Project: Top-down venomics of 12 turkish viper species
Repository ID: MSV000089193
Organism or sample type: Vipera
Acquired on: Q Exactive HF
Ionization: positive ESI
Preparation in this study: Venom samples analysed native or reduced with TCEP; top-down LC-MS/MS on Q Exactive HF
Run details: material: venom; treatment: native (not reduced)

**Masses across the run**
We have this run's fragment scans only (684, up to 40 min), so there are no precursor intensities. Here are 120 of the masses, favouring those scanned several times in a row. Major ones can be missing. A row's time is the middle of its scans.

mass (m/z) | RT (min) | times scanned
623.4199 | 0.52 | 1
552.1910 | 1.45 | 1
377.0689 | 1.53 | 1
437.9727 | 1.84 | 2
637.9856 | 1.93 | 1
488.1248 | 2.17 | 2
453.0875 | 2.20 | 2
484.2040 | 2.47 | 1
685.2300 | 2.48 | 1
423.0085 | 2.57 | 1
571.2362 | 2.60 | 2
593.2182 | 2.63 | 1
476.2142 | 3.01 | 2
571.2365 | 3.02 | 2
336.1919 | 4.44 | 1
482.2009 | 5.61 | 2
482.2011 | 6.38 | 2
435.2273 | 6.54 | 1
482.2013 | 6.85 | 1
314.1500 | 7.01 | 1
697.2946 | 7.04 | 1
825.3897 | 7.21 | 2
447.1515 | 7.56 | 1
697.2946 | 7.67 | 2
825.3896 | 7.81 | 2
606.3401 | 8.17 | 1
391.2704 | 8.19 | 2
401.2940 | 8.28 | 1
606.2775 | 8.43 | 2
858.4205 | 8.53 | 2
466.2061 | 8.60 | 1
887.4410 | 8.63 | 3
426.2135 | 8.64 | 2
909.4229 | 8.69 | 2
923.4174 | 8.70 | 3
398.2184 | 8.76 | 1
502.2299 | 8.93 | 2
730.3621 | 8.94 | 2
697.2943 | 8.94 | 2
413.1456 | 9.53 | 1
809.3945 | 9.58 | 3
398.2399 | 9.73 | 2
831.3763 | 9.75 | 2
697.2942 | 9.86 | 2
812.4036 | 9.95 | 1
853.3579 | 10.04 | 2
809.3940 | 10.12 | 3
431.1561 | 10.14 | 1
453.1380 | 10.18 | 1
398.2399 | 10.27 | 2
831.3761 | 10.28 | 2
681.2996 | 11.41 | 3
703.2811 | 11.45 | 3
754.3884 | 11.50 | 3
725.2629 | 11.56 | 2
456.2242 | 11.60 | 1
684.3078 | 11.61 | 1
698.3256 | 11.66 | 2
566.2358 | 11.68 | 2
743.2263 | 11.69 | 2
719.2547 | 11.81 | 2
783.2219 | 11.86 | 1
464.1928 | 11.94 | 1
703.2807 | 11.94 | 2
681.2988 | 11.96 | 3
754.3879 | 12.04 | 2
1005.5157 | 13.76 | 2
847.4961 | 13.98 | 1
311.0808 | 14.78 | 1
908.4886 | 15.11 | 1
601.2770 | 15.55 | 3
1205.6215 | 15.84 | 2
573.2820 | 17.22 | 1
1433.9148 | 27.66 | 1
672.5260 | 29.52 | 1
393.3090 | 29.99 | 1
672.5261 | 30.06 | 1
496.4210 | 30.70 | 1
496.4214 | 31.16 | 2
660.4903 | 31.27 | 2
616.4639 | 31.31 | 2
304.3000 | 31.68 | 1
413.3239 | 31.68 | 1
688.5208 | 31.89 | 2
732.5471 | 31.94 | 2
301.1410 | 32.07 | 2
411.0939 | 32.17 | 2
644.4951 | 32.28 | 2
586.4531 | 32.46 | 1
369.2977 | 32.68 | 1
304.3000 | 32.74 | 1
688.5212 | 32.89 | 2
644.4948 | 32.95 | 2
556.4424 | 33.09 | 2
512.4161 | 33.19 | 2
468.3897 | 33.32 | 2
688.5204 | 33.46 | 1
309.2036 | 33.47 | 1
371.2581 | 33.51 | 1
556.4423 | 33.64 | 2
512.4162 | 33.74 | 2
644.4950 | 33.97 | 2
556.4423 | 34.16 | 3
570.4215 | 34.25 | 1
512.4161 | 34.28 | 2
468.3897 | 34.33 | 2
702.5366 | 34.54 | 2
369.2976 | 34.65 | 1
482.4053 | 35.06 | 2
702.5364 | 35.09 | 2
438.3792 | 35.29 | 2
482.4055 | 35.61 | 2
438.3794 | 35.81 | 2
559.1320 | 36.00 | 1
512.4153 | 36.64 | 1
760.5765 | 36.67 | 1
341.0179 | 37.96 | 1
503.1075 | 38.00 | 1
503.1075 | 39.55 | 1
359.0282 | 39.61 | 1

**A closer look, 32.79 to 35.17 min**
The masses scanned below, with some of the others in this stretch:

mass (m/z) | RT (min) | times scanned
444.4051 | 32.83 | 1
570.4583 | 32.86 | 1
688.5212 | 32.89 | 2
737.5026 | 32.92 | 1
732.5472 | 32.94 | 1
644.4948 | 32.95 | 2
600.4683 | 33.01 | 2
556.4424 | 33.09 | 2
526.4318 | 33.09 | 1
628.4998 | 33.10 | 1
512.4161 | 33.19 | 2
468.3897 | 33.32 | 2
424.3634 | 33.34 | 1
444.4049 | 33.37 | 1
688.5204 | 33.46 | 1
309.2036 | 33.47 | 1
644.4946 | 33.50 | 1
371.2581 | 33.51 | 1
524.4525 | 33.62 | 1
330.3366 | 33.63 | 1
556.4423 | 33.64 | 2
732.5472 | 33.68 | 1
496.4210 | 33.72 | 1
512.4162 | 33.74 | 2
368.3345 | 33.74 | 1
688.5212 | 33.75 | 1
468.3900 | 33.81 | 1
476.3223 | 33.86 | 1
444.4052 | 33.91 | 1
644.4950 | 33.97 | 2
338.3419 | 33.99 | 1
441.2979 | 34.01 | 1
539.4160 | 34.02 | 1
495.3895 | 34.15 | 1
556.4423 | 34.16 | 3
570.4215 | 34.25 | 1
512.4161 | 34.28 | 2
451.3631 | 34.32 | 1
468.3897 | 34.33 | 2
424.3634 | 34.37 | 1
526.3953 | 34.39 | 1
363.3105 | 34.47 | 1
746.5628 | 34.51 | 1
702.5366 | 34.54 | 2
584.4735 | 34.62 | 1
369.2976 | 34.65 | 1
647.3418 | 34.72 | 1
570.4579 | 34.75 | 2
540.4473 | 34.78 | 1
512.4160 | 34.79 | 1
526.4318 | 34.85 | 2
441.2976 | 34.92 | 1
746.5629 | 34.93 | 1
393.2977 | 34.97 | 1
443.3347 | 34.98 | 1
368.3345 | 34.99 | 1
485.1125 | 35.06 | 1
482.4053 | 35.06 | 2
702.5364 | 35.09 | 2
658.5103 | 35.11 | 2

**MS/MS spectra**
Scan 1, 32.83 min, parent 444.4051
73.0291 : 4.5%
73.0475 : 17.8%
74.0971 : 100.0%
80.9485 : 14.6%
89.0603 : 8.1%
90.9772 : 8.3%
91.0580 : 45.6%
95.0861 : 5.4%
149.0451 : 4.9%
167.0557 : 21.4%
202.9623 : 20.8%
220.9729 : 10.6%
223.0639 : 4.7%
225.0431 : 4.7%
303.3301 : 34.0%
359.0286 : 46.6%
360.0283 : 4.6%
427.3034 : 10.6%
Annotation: By mass alone: 95.0861 C7H11+, 89.0603 C4H9O2+, 74.0971 C4H12N+.

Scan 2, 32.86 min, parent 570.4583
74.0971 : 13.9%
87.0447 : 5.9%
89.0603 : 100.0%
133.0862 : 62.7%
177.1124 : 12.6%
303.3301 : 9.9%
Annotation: Likely formula C29H60O9 ([M+NH4]+, ion C29H64NO9+). Estimated probability 0.94. Class: Organooxygen compounds.
Assigned peaks: 177.1124: C8H17O4+; 133.0862: C6H13O3+; 89.0603: C4H9O2+; 87.0447: C4H7O2+
Possible structures for C29H60O9 [M+NH4]+ (probability): CCCCCCCCCCCC(C)OCCOCCOCCOCCOCCOCCOCCOCCO: 0.26; CCCCCCCCCCCCCOCCOCCOCCOCCOCCOCCOCCOCCO: 0.14; CCCCCCCCCCC(CC)OCCOCCOCCOCCOCCOCCOCCOCCO (in silico): 0.04; CCCCCCC(CCCCCC)OCCOCCOCCOCCOCCOCCOCCOCCO (in silico): 0.03; not listed: 0.53

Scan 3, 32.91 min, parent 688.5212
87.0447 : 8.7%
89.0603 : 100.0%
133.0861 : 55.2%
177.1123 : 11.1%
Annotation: Likely formula C34H70O12 ([M+NH4]+, ion C34H74NO12+). Estimated probability 0.87. Class: Organooxygen compounds.
Assigned peaks: 177.1123: C8H17O4+; 133.0861: C6H13O3+; 89.0603: C4H9O2+; 87.0447: C4H7O2+
Possible structures for C34H70O12 [M+NH4]+ (probability): CCCCCCCCCCCCOCCOCCOCCOCCOCCOCCOCCOCCOCCOCCOCCO: 0.36; CCCCCCCCCCC(C)OCCOCCOCCOCCOCCOCCOCCOCCOCCOCCOCCO (in silico): 0.04; not listed: 0.60

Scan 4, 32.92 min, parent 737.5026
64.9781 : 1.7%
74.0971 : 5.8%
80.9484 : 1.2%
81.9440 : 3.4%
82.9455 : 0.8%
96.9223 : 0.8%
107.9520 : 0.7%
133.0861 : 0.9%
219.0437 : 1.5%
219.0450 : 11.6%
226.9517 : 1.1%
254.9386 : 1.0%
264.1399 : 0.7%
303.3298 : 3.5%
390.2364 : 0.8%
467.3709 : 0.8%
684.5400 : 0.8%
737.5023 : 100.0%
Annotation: Composition C36H74NaO13+; not identified further. This ion alone may not settle the call.

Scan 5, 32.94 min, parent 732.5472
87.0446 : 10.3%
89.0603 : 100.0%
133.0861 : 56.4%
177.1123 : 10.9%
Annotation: Tentatively CCCCCCCCCCCCOCCOCCOCCOCCOCCOCCOCCOCCOCCOCCOCCOCCO or a related isomer (C36H74O13, [M+NH4]+). Estimated probability 0.52. Class: Organooxygen compounds.
Assigned peaks: 177.1123: C8H17O4+; 133.0861: C6H13O3+; 89.0603: C4H9O2+; 87.0446: C4H7O2+

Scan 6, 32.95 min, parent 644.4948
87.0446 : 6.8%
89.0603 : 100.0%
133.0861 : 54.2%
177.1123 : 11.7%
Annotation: Likely formula C32H66O11 ([M+NH4]+, ion C32H70NO11+). Estimated probability 0.88. Class: Organooxygen compounds.
Assigned peaks: 177.1123: C8H17O4+; 133.0861: C6H13O3+; 89.0603: C4H9O2+; 87.0446: C4H7O2+
Possible structures for C32H66O11 [M+NH4]+ (probability): CCCCCCCCCCCCOCCOCCOCCOCCOCCOCCOCCOCCOCCOCCO: 0.37; CC(C)CC(C)CC(CC(C)C)OCCOCCOCCOCCOCCOCCOCCOCCOCCOCCO: 0.06; CCCCCCCCCCC(C)OCCOCCOCCOCCOCCOCCOCCOCCOCCOCCO (in silico): 0.04; not listed: 0.53

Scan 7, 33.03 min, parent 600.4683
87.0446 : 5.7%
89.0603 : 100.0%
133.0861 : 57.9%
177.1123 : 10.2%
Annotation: Polidocanol, CCCCCCCCCCCCOCCOCCOCCOCCOCCOCCOCCOCCOCCO or a close isomer (C30H62O10, [M+NH4]+). Estimated probability 0.98. Class: Organooxygen compounds.
Assigned peaks: 177.1123: C8H17O4+; 133.0861: C6H13O3+; 89.0603: C4H9O2+; 87.0446: C4H7O2+
Possible structures for C30H62O10 [M+NH4]+ (probability): Polidocanol, CCCCCCCCCCCCOCCOCCOCCOCCOCCOCCOCCOCCOCCO: 0.44; not listed: 0.56

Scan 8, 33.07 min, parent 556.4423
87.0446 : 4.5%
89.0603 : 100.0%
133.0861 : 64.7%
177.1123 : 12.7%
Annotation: Tentatively Octaethylene glycol monododecyl ether, CCCCCCCCCCCCOCCOCCOCCOCCOCCOCCOCCOCCO or a related isomer (C28H58O9, [M+NH4]+). Estimated probability 0.52. Class: Organooxygen compounds.
Assigned peaks: 177.1123: C8H17O4+; 133.0861: C6H13O3+; 89.0603: C4H9O2+; 87.0446: C4H7O2+
Possible structures for C28H58O9 [M+NH4]+ (probability): Octaethylene glycol monododecyl ether, CCCCCCCCCCCCOCCOCCOCCOCCOCCOCCOCCOCCO: 0.43; not listed: 0.57

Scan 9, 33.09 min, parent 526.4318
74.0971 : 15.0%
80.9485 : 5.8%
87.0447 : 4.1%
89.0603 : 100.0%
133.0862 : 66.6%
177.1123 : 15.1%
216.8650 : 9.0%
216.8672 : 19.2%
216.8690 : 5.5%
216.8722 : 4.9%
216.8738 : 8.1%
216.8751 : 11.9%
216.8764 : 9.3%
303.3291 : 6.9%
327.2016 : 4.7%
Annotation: Best ion formula, uncertain: C27H60NO8+. Estimated probability 0.62.
Assigned peaks: 327.2016: C14H31O8+ (loss of C13H29N); 87.0447: C4H7O2+
Possible structures for C27H56O8 [M+NH4]+ (probability): CCCCCCCCCCCCCOCCOCCOCCOCCOCCOCCOCCO: 0.12; CC(C)CCCCCCCCCCOCCOCCOCCOCCOCCOCCOCCO: 0.03; CCCCCCCCCCCC(C)OCCOCCOCCOCCOCCOCCOCCO (in silico): 0.03; not listed: 0.82

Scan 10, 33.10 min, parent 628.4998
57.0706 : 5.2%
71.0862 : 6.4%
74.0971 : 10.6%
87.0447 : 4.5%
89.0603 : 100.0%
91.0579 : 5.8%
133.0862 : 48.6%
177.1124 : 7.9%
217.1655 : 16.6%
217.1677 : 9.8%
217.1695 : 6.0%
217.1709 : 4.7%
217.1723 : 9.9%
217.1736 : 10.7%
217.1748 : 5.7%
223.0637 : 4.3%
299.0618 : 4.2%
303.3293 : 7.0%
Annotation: Tentatively CCCCCCCCCCCCCCOCCOCCOCCOCCOCCOCCOCCOCCOCCO or a related isomer (C32H66O10, [M+NH4]+). Estimated probability 0.51. Class: Organooxygen compounds.
Assigned peaks: 177.1124: C8H17O4+; 133.0862: C6H13O3+; 89.0603: C4H9O2+; 87.0447: C4H7O2+; 71.0862: C5H11+; 57.0706: C4H9+
Possible structures for C32H66O10 [M+NH4]+ (probability): CCCCCCCCCCCCCCOCCOCCOCCOCCOCCOCCOCCOCCOCCO: 0.31; not listed: 0.69

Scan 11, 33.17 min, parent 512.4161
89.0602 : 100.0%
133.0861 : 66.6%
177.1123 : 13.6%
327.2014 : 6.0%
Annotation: Tentatively Dodecylheptaglycol, CCCCCCCCCCCCOCCOCCOCCOCCOCCOCCOCCO or a related isomer (C26H54O8, [M+NH4]+). Estimated probability 0.56. Class: Organooxygen compounds.
Assigned peaks: 327.2014: C14H31O8+ (loss of C12H27N); 177.1123: C8H17O4+; 133.0861: C6H13O3+; 89.0602: C4H9O2+

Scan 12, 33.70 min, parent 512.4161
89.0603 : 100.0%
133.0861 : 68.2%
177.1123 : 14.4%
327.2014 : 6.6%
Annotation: Likely formula C26H54O8 ([M+NH4]+, ion C26H58NO8+). Estimated probability 0.93. Class: Organooxygen compounds.
Assigned peaks: 327.2014: C14H31O8+ (loss of C12H27N); 177.1123: C8H17O4+; 133.0861: C6H13O3+; 89.0603: C4H9O2+
Possible structures for C26H54O8 [M+NH4]+ (probability): Dodecylheptaglycol, CCCCCCCCCCCCOCCOCCOCCOCCOCCOCCOCCO: 0.25; CCCCCCCCCCC(C)OCCOCCOCCOCCOCCOCCOCCO (in silico): 0.04; not listed: 0.71

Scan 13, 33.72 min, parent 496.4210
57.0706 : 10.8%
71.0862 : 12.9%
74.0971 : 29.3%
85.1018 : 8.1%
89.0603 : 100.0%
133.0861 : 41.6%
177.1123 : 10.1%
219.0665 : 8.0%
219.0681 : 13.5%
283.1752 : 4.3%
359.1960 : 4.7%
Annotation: Composition C26H58NO7+; not identified further. Estimated probability 0.96. Class: Organooxygen compounds.
Assigned peaks: 283.1752: C12H27O7+; 85.1018: C6H13+; 71.0862: C5H11+; 57.0706: C4H9+

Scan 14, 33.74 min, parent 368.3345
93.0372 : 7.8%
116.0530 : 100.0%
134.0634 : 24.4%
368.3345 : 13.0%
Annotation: Tentative formulas, best first: C23H46NS+ 0.17.

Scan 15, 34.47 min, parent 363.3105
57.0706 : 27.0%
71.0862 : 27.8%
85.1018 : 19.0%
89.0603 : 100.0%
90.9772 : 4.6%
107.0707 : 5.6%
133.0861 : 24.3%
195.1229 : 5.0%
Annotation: [M+H]+ of C20H42O5. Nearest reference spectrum 3,6,9,12-Tetraoxatetracosan-1-ol, CCCCCCCCCCCCOCCOCCOCCOCCO; the fit is partial, so an isomer is as likely. Chain isomers are possible.
Assigned peaks: 195.1229: C8H19O5+ (loss of C12H24); 107.0707: C4H11O3+; 85.1018: C6H13+; 71.0862: C5H11+; 57.0706: C4H9+

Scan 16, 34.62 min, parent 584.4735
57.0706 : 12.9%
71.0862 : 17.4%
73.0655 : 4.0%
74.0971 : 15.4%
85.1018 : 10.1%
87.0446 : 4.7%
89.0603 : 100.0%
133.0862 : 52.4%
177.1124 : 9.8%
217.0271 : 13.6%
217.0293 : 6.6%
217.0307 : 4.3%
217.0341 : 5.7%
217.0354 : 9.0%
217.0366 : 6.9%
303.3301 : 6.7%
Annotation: Likely formula C30H62O9 ([M+NH4]+, ion C30H66NO9+). Estimated probability 0.96. Class: Organooxygen compounds.
Assigned peaks: 177.1124: C8H17O4+; 133.0862: C6H13O3+; 89.0603: C4H9O2+; 87.0446: C4H7O2+; 85.1018: C6H13+; 73.0655: C4H9O+; 71.0862: C5H11+; 57.0706: C4H9+
Possible structures for C30H62O9 [M+NH4]+ (probability): CCCCCCCCCCCCCCOCCOCCOCCOCCOCCOCCOCCOCCO: 0.51; not listed: 0.49

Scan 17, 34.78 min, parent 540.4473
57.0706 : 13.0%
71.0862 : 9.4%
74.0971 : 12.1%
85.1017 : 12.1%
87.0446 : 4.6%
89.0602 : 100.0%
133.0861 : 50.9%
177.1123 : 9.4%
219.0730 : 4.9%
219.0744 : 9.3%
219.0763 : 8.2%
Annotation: Tentatively CCCCCCCCCCCCCCOCCOCCOCCOCCOCCOCCOCCO or a related isomer (C28H58O8, [M+NH4]+). Estimated probability 0.52. Class: Organooxygen compounds.
Assigned peaks: 87.0446: C4H7O2+; 85.1017: C6H13+; 71.0862: C5H11+; 57.0706: C4H9+
Possible structures for C28H58O8 [M+NH4]+ (probability): CCCCCCCCCCCCCCOCCOCCOCCOCCOCCOCCOCCO: 0.36; not listed: 0.64

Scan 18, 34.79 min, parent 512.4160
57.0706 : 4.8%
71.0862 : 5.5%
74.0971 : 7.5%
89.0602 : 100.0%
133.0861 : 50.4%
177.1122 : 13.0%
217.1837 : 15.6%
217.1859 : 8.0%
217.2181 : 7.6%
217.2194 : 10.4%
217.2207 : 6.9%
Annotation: Tentatively Dodecylheptaglycol, CCCCCCCCCCCCOCCOCCOCCOCCOCCOCCOCCO or a related isomer (C26H54O8, [M+NH4]+). Estimated probability 0.59. Class: Organooxygen compounds.
Assigned peaks: 217.1837: C15H23N+•; 177.1122: C8H17O4+; 133.0861: C6H13O3+; 89.0602: C4H9O2+; 71.0862: C5H11+; 57.0706: C4H9+

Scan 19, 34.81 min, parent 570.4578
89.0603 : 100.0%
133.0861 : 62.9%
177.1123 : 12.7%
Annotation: Likely formula C29H60O9 ([M+NH4]+, ion C29H64NO9+). Estimated probability 0.96. Class: Organooxygen compounds.
Assigned peaks: 177.1123: C8H17O4+; 133.0861: C6H13O3+; 89.0603: C4H9O2+
Possible structures for C29H60O9 [M+NH4]+ (probability): CCCCCCCCCCCC(C)OCCOCCOCCOCCOCCOCCOCCOCCO: 0.26; CCCCCCCCCCCCCOCCOCCOCCOCCOCCOCCOCCOCCO: 0.14; CCCCCCCCCCC(CC)OCCOCCOCCOCCOCCOCCOCCOCCO (in silico): 0.04; CCCCCCC(CCCCCC)OCCOCCOCCOCCOCCOCCOCCOCCO (in silico): 0.03; not listed: 0.53

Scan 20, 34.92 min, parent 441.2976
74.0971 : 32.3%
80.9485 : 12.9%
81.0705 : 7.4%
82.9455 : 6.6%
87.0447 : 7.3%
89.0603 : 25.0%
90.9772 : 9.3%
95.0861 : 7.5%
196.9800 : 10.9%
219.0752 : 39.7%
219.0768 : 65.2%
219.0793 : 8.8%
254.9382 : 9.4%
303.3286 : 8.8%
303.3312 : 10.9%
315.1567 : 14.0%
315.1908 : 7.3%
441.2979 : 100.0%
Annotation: Best ion formula, uncertain: C26H42NaO4+. This spectrum alone may not be enough to confirm it.

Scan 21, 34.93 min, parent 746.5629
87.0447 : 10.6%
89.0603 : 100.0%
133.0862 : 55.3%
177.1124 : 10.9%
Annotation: Likely formula C37H76O13 ([M+NH4]+, ion C37H80NO13+). Estimated probability 0.89. Class: Organooxygen compounds.
Assigned peaks: 177.1124: C8H17O4+; 133.0862: C6H13O3+; 89.0603: C4H9O2+; 87.0447: C4H7O2+
Possible structures for C37H76O13 [M+NH4]+ (probability): CCCCCCCCCCCCCOCCOCCOCCOCCOCCOCCOCCOCCOCCOCCOCCOCCO: 0.46; CC(C)CCCCCCCCCCOCCOCCOCCOCCOCCOCCOCCOCCOCCOCCOCCOCCO: 0.04; not listed: 0.50

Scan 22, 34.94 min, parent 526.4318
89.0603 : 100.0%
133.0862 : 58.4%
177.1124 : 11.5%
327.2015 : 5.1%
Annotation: Likely formula C27H56O8 ([M+NH4]+, ion C27H60NO8+). Estimated probability 0.98. Class: Organooxygen compounds.
Assigned peaks: 327.2015: C14H31O8+ (loss of C13H29N)
Possible structures for C27H56O8 [M+NH4]+ (probability): CCCCCCCCCCCCCOCCOCCOCCOCCOCCOCCOCCO: 0.19; CCCCCCCCCCCC(C)OCCOCCOCCOCCOCCOCCOCCO (in silico): 0.10; not listed: 0.71

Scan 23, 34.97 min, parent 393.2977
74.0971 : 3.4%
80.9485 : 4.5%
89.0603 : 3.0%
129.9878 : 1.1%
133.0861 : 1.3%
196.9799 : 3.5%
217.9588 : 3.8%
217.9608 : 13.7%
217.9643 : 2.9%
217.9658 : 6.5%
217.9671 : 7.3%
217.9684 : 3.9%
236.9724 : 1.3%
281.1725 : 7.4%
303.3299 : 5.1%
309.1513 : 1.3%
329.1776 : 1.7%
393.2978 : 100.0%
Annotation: Best ion formula, uncertain: C22H42NaO4+. This spectrum alone may not be enough to confirm it.

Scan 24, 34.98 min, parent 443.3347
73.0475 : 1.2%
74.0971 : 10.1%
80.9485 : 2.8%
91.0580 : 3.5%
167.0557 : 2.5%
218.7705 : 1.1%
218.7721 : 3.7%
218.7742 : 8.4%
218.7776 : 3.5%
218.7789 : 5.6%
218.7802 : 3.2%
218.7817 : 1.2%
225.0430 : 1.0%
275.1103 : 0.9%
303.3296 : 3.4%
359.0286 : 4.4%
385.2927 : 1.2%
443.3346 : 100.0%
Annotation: By mass alone: 74.0971 C4H12N+.

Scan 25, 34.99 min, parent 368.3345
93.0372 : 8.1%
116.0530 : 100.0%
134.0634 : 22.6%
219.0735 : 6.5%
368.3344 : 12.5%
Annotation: Tentative formulas, best first: C23H46NS+ 0.15.

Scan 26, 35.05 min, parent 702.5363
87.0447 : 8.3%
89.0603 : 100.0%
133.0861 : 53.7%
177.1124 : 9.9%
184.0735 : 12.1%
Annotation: Tentatively CCCCCCCCCCCCCOCCOCCOCCOCCOCCOCCOCCOCCOCCOCCOCCO or a related isomer (C35H72O12, [M+NH4]+). Estimated probability 0.52.
Assigned peaks: 177.1124: C8H17O4+; 133.0861: C6H13O3+; 89.0603: C4H9O2+; 87.0447: C4H7O2+
Possible structures for C35H72O12 [M+NH4]+ (probability): CCCCCCCCCCCCCOCCOCCOCCOCCOCCOCCOCCOCCOCCOCCOCCO: 0.27; CC(C)CCCCCCCCCCOCCOCCOCCOCCOCCOCCOCCOCCOCCOCCOCCO: 0.04; not listed: 0.69

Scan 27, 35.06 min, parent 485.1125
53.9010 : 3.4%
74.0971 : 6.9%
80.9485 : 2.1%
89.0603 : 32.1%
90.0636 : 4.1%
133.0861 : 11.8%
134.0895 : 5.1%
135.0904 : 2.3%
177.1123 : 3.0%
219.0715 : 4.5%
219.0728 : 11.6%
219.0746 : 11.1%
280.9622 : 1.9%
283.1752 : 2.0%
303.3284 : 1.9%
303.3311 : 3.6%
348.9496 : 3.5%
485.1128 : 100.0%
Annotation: By mass alone: 89.0603 C4H9O2+, 74.0971 C4H12N+. Often a marker: 89.0603 (polyethylene glycol unit); isomers are possible.

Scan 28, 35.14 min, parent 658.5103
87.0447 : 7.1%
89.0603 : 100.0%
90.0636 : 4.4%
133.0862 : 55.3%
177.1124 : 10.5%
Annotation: Likely formula C33H68O11 ([M+NH4]+, ion C33H72NO11+). Estimated probability 0.78. Class: Organooxygen compounds.
Assigned peaks: 177.1124: C8H17O4+; 133.0862: C6H13O3+; 89.0603: C4H9O2+; 87.0447: C4H7O2+
Possible structures for C33H68O11 [M+NH4]+ (probability): C13-Alcohol-10-ethoxylate, CCCCCCCCCCCCCOCCOCCOCCOCCOCCOCCOCCOCCOCCOCCO: 0.23; CCCCCCCCCCCC(C)OCCOCCOCCOCCOCCOCCOCCOCCOCCOCCO: 0.20; CC(C)CCCCCCCCCCOCCOCCOCCOCCOCCOCCOCCOCCOCCOCCO: 0.05; not listed: 0.52

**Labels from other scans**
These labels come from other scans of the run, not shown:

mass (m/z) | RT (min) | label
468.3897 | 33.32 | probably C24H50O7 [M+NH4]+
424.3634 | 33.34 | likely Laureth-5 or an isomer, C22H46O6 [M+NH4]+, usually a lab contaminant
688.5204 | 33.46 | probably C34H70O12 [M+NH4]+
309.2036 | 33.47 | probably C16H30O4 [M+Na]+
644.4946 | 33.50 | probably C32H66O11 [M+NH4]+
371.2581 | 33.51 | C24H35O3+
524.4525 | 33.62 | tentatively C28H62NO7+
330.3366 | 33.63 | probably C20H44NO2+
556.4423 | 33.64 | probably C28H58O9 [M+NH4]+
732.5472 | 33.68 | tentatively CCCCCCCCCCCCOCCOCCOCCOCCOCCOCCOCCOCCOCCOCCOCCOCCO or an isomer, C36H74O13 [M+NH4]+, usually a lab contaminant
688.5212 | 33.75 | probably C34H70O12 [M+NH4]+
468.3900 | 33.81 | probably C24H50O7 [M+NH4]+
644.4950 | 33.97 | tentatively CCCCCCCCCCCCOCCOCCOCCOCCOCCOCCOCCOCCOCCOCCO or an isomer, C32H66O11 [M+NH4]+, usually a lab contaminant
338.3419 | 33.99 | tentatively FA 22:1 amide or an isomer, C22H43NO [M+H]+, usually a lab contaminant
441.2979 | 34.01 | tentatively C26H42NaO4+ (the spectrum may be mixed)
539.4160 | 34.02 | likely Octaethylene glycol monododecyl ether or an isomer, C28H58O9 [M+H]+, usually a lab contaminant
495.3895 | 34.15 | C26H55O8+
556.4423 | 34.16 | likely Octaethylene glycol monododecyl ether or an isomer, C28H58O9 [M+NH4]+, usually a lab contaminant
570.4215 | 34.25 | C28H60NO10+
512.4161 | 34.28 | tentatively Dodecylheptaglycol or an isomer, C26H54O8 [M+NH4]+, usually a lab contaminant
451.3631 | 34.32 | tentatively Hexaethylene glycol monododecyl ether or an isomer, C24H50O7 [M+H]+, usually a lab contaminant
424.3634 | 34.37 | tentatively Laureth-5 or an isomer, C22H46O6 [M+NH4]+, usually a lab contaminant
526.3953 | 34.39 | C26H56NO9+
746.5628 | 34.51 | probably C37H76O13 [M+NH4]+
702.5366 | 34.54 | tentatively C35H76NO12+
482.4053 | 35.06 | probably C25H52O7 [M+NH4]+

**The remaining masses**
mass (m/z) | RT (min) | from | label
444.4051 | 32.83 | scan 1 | unassigned
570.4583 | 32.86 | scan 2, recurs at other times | probably C29H60O9 [M+NH4]+ (perhaps background, or a peak's tail)
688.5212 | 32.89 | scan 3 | probably C34H70O12 [M+NH4]+
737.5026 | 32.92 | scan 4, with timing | probably [M+Na]+ of the molecule that gives 732.5472 (C36H74O13), usually a lab contaminant
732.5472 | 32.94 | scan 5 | tentatively CCCCCCCCCCCCOCCOCCOCCOCCOCCOCCOCCOCCOCCOCCOCCOCCO or an isomer, C36H74O13 [M+NH4]+, usually a lab contaminant
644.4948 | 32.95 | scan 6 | probably C32H66O11 [M+NH4]+
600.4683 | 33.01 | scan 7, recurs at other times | Polidocanol or an isomer, C30H62O10 [M+NH4]+, usually a lab contaminant (perhaps background, or a peak's tail)
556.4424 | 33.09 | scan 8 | tentatively Octaethylene glycol monododecyl ether or an isomer, C28H58O9 [M+NH4]+, usually a lab contaminant
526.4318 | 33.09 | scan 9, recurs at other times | tentatively C27H60NO8+ (perhaps background, or a peak's tail)
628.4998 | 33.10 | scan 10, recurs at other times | tentatively CCCCCCCCCCCCCCOCCOCCOCCOCCOCCOCCOCCOCCOCCO or an isomer, C32H66O10 [M+NH4]+, usually a lab contaminant (perhaps background, or a peak's tail)
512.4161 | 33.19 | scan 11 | tentatively Dodecylheptaglycol or an isomer, C26H54O8 [M+NH4]+, usually a lab contaminant
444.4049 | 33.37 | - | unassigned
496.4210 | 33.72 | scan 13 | C26H58NO7+
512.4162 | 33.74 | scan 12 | probably C26H54O8 [M+NH4]+
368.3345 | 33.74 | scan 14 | unassigned
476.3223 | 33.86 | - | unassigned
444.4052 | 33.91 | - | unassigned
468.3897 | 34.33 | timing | probably [M+NH4]+ of the molecule that gives 451.3631 (tentatively Hexaethylene glycol monododecyl ether or an isomer), usually a lab contaminant
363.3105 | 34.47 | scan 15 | tentatively 3,6,9,12-Tetraoxatetracosan-1-ol or an isomer, C20H42O5 [M+H]+, usually a lab contaminant
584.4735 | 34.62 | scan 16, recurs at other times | probably C30H62O9 [M+NH4]+ (perhaps background, or a peak's tail)
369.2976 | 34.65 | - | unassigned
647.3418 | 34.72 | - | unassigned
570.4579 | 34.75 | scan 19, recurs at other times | probably C29H60O9 [M+NH4]+ (perhaps background, or a peak's tail)
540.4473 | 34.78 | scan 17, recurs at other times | tentatively CCCCCCCCCCCCCCOCCOCCOCCOCCOCCOCCOCCO or an isomer, C28H58O8 [M+NH4]+, usually a lab contaminant (perhaps background, or a peak's tail)
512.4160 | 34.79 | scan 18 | tentatively Dodecylheptaglycol or an isomer, C26H54O8 [M+NH4]+, usually a lab contaminant
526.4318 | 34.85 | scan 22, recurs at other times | probably C27H56O8 [M+NH4]+ (perhaps background, or a peak's tail)
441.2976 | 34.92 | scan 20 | tentatively C26H42NaO4+
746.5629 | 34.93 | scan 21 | probably C37H76O13 [M+NH4]+
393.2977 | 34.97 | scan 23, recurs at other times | tentatively C22H42NaO4+ (perhaps background, or a peak's tail)
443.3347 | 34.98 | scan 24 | unassigned
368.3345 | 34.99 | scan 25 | unassigned
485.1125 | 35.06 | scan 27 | unassigned
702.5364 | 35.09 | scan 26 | tentatively CCCCCCCCCCCCCOCCOCCOCCOCCOCCOCCOCCOCCOCCOCCOCCO or an isomer, C35H72O12 [M+NH4]+, usually a lab contaminant
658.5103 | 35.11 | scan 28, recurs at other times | probably C33H68O11 [M+NH4]+ (perhaps background, or a peak's tail)

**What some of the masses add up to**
- At 32.94 min, 2 masses probably come from one molecule, tentatively CCCCCCCCCCCCOCCOCCOCCOCCOCCOCCOCCOCCOCCOCCOCCOCCO or an isomer (C36H74O13), usually a lab contaminant: 732.5472 [M+NH4]+ and 737.5026 [M+Na]+.
- At 34.32 min, 2 masses probably come from one molecule, tentatively Hexaethylene glycol monododecyl ether or an isomer (C24H50O7), usually a lab contaminant: 451.3631 [M+H]+ and 468.3897 [M+NH4]+.